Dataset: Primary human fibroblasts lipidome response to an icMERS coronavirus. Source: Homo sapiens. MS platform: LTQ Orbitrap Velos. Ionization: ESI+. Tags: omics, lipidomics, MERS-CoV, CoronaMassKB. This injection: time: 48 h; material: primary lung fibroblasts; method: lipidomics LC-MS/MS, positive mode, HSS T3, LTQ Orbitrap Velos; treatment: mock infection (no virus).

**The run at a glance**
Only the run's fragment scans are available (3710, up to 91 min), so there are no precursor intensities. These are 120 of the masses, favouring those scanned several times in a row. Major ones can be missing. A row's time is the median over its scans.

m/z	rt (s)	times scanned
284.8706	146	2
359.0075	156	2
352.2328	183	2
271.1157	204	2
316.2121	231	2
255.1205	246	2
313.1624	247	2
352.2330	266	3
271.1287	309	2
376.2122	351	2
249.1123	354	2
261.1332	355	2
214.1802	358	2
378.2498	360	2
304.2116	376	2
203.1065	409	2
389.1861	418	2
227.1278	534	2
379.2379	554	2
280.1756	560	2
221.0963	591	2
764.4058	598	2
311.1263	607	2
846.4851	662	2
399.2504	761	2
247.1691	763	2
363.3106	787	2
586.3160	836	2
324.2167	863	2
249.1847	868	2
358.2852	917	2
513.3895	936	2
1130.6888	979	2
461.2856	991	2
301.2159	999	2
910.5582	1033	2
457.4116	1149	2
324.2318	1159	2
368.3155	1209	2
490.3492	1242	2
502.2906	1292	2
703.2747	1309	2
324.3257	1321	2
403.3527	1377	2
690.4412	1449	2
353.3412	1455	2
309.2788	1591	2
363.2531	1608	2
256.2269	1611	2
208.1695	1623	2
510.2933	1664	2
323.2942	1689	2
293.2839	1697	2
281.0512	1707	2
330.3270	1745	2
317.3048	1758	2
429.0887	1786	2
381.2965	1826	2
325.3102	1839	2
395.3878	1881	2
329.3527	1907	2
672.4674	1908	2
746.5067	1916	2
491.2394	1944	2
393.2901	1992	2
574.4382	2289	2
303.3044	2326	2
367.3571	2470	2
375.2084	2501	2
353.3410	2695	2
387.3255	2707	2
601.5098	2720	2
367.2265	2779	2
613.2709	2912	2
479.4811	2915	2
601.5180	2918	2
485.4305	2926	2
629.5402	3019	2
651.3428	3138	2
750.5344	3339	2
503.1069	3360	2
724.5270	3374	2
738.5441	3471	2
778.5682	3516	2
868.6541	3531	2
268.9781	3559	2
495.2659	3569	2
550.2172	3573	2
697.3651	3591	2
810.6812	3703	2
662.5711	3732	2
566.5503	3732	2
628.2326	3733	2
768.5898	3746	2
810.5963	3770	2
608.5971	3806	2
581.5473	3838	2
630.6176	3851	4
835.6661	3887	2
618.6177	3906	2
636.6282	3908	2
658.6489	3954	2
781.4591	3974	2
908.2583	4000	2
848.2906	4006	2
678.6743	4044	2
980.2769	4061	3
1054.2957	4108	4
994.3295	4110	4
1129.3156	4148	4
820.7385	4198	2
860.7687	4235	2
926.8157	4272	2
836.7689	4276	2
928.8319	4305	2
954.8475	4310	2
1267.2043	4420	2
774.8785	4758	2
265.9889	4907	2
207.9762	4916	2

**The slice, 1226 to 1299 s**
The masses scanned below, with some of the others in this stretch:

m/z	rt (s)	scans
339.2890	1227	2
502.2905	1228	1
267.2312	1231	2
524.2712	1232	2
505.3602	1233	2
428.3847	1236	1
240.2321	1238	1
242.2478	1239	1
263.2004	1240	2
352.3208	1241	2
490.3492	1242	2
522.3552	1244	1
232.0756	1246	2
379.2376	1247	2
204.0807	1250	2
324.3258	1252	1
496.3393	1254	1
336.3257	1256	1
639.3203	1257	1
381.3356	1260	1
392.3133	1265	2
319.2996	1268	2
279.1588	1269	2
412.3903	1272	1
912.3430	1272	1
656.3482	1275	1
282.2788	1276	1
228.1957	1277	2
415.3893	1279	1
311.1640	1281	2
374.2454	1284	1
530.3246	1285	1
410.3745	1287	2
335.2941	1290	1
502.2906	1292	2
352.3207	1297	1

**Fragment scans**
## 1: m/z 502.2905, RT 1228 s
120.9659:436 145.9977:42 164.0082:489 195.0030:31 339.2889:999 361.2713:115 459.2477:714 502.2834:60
Assigned ions: 459.2477 C21H41NaO7P+, 339.2889 C21H39O3+. [M+Na]+ of C23H46NO7P. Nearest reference: LPE 18:1; the fit is partial. Double-bond position and branching are not determined.

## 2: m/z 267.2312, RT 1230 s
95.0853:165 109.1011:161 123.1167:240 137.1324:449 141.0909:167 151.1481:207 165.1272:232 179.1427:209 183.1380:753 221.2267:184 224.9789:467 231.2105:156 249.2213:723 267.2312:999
Mass differences fit H2O to 249.2213, 2 H2O to 231.2105, CH2O2 to 221.2267. Assigned product ions: 249.2213 C17H29O+, 183.1380 C11H19O2+. C17H31O2+; most likely C17H30O2 as [M+H]+. No structure assigned. (p = 0.74).
Ranked candidates for C17H30O2 [M+H]+: 4-dodecyl-2-methyl-2H-furan-5-one, CCCCCCCCCCCCC1=CC(C)OC1=O, p=0.22; Capensifuranone, CCCC(C)CC(C)CC(C)C1OC(=O)C(C)=C1C, p=0.07; 2-heptyl-4-hexyl-2H-furan-5-one, CCCCCCCC1C=C(CCCCCC)C(=O)O1, p=0.06; none of these, p=0.65

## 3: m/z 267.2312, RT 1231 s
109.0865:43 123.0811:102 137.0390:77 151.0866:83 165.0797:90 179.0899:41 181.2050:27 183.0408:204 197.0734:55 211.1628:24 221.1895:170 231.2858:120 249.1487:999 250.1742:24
Mass differences fit C2H6O to 221.1895. Ion formula C17H31O2+; adduct and structure open. A better scan would help confirm this. Much of the strong signal is not assigned to this ion.

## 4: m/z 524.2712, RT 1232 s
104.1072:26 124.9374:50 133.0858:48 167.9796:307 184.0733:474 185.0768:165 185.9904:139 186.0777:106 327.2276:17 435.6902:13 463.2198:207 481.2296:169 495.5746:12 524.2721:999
Comes out with scan 1, and the two masses fit one molecule, C23H46NO7P, as [M+Na]+ there and [M+2Na-H]+ here. Without that clue: Small ions: 133.0858 C6H13O3+, 104.1072 C5H14NO+. No confident formula. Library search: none.

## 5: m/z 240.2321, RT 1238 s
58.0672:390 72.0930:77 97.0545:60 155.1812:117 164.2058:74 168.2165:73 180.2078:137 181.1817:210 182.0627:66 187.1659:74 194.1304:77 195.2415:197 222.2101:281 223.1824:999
Ion formula probably C15H30NO+. Much of the strong signal is not assigned to this ion.

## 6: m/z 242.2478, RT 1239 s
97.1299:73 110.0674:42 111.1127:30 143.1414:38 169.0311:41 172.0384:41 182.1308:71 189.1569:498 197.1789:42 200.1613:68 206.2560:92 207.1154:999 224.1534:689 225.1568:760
Ion formula probably C15H32NO+. Much of the strong signal is not assigned to this ion.

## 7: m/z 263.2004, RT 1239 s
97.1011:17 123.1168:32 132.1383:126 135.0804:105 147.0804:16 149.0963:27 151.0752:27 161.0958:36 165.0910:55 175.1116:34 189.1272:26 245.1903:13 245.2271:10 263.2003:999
Mass differences fit H2O to 245.1903. Assigned product ions: 175.1116 C12H15O+, 165.0910 C10H13O2+, 161.0958 C11H13O+, 151.0752 C9H11O2+, 135.0804 C9H11O+, 123.1168 C9H15+. C17H27O2+; most likely C17H26O2 as [M+H]+. No structure assigned. (p = 0.76)

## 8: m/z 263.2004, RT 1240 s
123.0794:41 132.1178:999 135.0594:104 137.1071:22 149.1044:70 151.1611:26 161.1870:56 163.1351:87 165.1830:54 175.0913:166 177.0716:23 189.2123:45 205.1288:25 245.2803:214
Ion formula C17H27O2+; adduct and structure open. A better scan would help confirm this. Much of the strong signal is not assigned to this ion.

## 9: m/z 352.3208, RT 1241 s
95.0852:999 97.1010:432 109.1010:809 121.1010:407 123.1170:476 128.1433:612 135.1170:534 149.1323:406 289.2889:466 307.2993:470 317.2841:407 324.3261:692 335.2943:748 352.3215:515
Peaks explained: 109.1010 C8H13+, 95.0852 C7H11+. Ion formula C22H42NO2+; adduct and structure open. (p = 0.97).
Ranked candidates for C22H41NO2 [M+H]+: azacyclotricosane-2,23-dione, O=C1CCCCCCCCCCCCCCCCCCCCC(=O)N1, p=0.24; none of these, p=0.76

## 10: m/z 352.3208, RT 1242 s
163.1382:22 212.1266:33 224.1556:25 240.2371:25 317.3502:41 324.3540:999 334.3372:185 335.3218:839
Ion formula probably C22H42NO2+. Much of the strong signal is not assigned to this ion.

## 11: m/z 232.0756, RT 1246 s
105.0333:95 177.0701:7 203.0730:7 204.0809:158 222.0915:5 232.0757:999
Fragments: 204.0809 C15H10N+, 177.0701 C14H9+, 105.0333 C7H5O+. Ion formula C16H10NO+; adduct and structure open. (p = 1.00)

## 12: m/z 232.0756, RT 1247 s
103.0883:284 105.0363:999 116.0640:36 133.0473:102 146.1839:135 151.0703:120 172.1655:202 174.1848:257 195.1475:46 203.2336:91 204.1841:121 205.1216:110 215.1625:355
Ion formula C16H10NO+; adduct and structure open. A better scan would help confirm this.

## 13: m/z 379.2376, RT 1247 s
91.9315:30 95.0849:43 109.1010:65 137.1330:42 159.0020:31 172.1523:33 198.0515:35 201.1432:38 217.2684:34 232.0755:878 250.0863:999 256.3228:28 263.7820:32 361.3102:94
Tentatively Octocrylene, CCCCC(CC)COC(=O)C(C#N)=C(c1ccccc1)c1ccccc1 or a related isomer (C24H27NO2, [M+NH4]+). Another ion of the same compound would help confirm this. (p = 0.52)

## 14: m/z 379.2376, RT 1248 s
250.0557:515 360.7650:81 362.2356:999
C24H31N2O2+; most likely C24H30N2O2 as [M+H]+. No structure assigned. (p = 0.71).
Ranked candidates for C24H30N2O2 [M+H]+: doxapram, CCN1CC(CCN2CCOCC2)C(c2ccccc2)(c2ccccc2)C1=O, p=0.11; none of these, p=0.89

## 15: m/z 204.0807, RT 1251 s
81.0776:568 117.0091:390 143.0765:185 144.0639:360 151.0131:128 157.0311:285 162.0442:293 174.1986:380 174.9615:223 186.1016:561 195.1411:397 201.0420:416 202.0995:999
Ion formula probably C15H10N+. A better scan would help confirm this. Much of the strong signal is not assigned to this ion.

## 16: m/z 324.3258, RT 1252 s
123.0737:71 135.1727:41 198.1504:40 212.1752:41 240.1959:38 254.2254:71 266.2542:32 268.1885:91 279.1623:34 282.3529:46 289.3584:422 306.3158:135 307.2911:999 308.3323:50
Mass differences fit H2O to 306.3158. Ion formula probably C21H42NO+. Much of the strong signal is not assigned to this ion.

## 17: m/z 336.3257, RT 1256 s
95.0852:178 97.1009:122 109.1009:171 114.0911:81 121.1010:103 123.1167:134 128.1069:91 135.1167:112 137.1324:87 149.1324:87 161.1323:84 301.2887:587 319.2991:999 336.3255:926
Assigned ions: 319.2991 C22H39O+, 301.2887 C22H37+. Ion formula C22H42NO+; adduct and structure open. (p = 0.99)

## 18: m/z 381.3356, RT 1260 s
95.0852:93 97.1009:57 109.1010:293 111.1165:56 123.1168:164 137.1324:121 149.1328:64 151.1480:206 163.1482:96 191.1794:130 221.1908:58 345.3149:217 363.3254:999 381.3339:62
Fragment formulas: 363.3254 C24H43O2+, 109.1010 C8H13+. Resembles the [M+H]+ spectrum of FA 22:1 (m/z 339.3258); the precursor differs by +C2H2O. 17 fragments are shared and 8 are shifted. Likely C24H44O3, observed as [M+H]+. The link is tentative.

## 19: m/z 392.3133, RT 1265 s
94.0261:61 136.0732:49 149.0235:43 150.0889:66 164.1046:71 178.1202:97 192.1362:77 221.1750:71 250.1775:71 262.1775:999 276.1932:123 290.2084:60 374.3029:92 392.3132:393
Candidate ion formulas, none certain: C22H43NNaO3+, score 0.15. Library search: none.

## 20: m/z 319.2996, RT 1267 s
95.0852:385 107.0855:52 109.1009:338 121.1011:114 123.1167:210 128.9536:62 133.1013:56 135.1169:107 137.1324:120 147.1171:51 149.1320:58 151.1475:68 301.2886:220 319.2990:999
Assigned ions: 301.2886 C22H37+, 109.1009 C8H13+, 95.0852 C7H11+. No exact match. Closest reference: FA 18:2 ([M+H-H2O]+ 263.2369), shifted by +56.0626 (+C4H8). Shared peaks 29, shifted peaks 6. Ion formula C22H39O+. Suggests C4H8 more (longer chain). The formula is firmer than the structure.

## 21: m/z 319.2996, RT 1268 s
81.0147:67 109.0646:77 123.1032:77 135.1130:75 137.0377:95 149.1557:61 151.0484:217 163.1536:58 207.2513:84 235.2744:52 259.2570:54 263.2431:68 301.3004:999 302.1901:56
Ion formula C22H39O+; adduct and structure open. A better scan would help confirm this. Much of the strong signal is not assigned to this ion.

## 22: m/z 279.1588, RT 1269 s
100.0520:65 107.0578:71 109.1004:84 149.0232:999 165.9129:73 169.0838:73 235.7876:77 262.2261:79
Assigned product ions: 149.0232 C8H5O3+, 109.1004 C8H13+. C16H23O4+; most likely C16H22O4 as [M+H]+. No structure assigned. (p = 0.96).
Ranked candidates for C16H22O4 [M+H]+: Dibutyl phthalate, CCCCOC(=O)c1ccccc1C(=O)OCCCC, p=0.33; Diisobutyl phthalate, CC(C)COC(=O)c1ccccc1C(=O)OCC(C)C, p=0.07; Octyl hydrogen phthalate, CCCCCCCCOC(=O)c1ccccc1C(=O)O, p=0.06; none of these, p=0.54

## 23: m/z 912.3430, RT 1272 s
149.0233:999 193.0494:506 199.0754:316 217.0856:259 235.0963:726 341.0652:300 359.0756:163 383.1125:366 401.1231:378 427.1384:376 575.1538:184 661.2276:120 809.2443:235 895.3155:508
Mass differences fit NH3 to 895.3155. Peaks explained: 895.3155 C49H51O16+, 427.1384 C23H23O8+, 401.1231 C21H21O8+, 235.0963 C13H15O4+, 193.0494 C10H9O4+, 149.0233 C8H5O3+. C49H54NO16+; most likely C49H50O16 as [M+NH4]+. No structure assigned. (p = 0.86)

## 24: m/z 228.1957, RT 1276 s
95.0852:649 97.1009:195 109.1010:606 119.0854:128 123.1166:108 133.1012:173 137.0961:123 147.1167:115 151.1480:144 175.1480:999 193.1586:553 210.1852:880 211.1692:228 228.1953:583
Assigned ions: 210.1852 C13H24NO+, 175.1480 C13H19+, 109.1010 C8H13+, 95.0852 C7H11+. Ion formula C13H26NO2+; adduct and structure open. (p = 1.00) Likely class: Fatty Acyls.

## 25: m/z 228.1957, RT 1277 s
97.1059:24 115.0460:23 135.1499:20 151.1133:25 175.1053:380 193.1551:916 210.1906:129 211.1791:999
Ion formula C13H26NO2+; adduct and structure open. A better scan would help confirm this. Much of the strong signal is not assigned to this ion.

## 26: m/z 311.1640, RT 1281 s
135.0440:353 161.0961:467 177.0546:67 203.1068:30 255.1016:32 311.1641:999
Losses: C4H8 (butene) to 255.1016. Characteristic ions: 135.0440 methylenedioxybenzyl or methoxybenzoyl. Level 2: Avobenzone | C20H22O3 | [M+H]+ | COc1ccc(C(=O)CC(=O)c2ccc(C(C)(C)C)cc2)cc1

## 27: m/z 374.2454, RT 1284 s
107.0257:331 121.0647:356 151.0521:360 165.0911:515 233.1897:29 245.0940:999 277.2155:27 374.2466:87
C20H37ClNO3+; most likely C20H33ClO3 as [M+NH4]+. No structure assigned. (p = 0.75).
Ranked candidates for C20H33ClO3 [M+NH4]+: CC(C)(C)CC(C)(C)c1ccc(OCCOCCOCCCl)cc1, p=0.13; none of these, p=0.87

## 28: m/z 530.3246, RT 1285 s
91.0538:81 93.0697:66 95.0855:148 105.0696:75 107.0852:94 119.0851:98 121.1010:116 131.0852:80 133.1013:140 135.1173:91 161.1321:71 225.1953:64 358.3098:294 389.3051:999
Fragment formulas: 389.3051 C25H41O3+, 358.3098 C24H40NO+, 95.0855 C7H11+. Level 3: LPE 22:4 | C27H48NO7P | [M+H]+. Double-bond position and branching are not determined.

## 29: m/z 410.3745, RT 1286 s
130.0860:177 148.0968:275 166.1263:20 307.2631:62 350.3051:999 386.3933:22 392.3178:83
Small ions: 148.0968 C6H14NO3+, 130.0860 C6H12NO2+. Candidate ion formulas, none certain: C24H48N3O2+, score 0.09. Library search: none.

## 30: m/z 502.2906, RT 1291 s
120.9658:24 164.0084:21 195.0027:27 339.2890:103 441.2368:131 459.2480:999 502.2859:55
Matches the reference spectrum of LPE 18:1: C23H46NO7P, ion [M+Na]+. The chain is known only by its carbons and double bonds.

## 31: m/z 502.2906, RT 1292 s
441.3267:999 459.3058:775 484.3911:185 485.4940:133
Ion formula C23H46NNaO7P+; adduct and structure open. A better scan would help confirm this. Much of the strong signal is not assigned to this ion.

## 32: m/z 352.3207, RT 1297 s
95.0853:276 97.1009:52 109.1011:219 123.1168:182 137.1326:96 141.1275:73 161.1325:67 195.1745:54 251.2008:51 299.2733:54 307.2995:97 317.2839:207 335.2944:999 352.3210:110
Assigned product ions: 335.2944 C22H39O2+, 317.2839 C22H37O+, 307.2995 C21H39O+, 123.1168 C9H15+, 109.1011 C8H13+, 95.0853 C7H11+. Ion formula C22H42NO2+; adduct and structure open. (p = 0.99)

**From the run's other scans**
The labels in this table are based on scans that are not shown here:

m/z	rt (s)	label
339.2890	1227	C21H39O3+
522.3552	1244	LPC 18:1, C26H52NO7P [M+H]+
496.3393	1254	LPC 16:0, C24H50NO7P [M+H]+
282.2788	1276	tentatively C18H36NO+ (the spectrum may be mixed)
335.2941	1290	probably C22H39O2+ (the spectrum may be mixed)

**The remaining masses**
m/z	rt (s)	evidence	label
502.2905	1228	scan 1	tentatively LPE 18:1 or an isomer, C23H46NO7P [M+Na]+
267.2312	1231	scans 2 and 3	probably C17H30O2 [M+H]+
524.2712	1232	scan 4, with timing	probably [M+2Na-H]+ of the molecule that gives 502.2905 (tentatively LPE 18:1 or an isomer)
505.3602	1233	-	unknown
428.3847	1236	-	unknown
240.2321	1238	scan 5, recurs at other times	tentatively C15H30NO+ (the spectrum may be mixed) (perhaps background, or a peak's tail)
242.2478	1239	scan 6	tentatively C15H32NO+ (the spectrum may be mixed)
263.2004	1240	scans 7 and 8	probably C17H26O2 [M+H]+
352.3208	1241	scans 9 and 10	C22H42NO2+
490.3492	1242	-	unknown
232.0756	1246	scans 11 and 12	C16H10NO+
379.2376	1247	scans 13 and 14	tentatively Octocrylene or an isomer, C24H27NO2 [M+NH4]+, usually a lab contaminant
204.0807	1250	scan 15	tentatively C15H10N+ (the spectrum may be mixed)
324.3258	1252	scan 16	tentatively C21H42NO+ (the spectrum may be mixed)
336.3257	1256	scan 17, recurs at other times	C22H42NO+ (perhaps background, or a peak's tail)
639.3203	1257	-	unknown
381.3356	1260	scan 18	probably C24H44O3 [M+H]+
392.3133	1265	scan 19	unknown
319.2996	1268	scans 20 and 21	C22H39O+
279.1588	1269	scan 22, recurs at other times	probably C16H22O4 [M+H]+ (perhaps background, or a peak's tail)
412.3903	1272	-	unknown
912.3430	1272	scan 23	probably C49H50O16 [M+NH4]+
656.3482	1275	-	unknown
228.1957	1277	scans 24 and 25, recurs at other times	C13H26NO2+ (perhaps background, or a peak's tail)
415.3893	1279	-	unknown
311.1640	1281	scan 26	putatively Avobenzone, C20H22O3 [M+H]+
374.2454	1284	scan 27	probably C20H33ClO3 [M+NH4]+
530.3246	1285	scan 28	LPE 22:4, C27H48NO7P [M+H]+
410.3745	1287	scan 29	unknown
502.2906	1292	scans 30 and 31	putatively LPE 18:1, C23H46NO7P [M+Na]+
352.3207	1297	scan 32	C22H42NO2+

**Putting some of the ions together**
- At 1228 s, 2 masses probably come from one molecule, tentatively LPE 18:1 or an isomer (C23H46NO7P): 502.2905 [M+Na]+ and 524.2712 [M+2Na-H]+.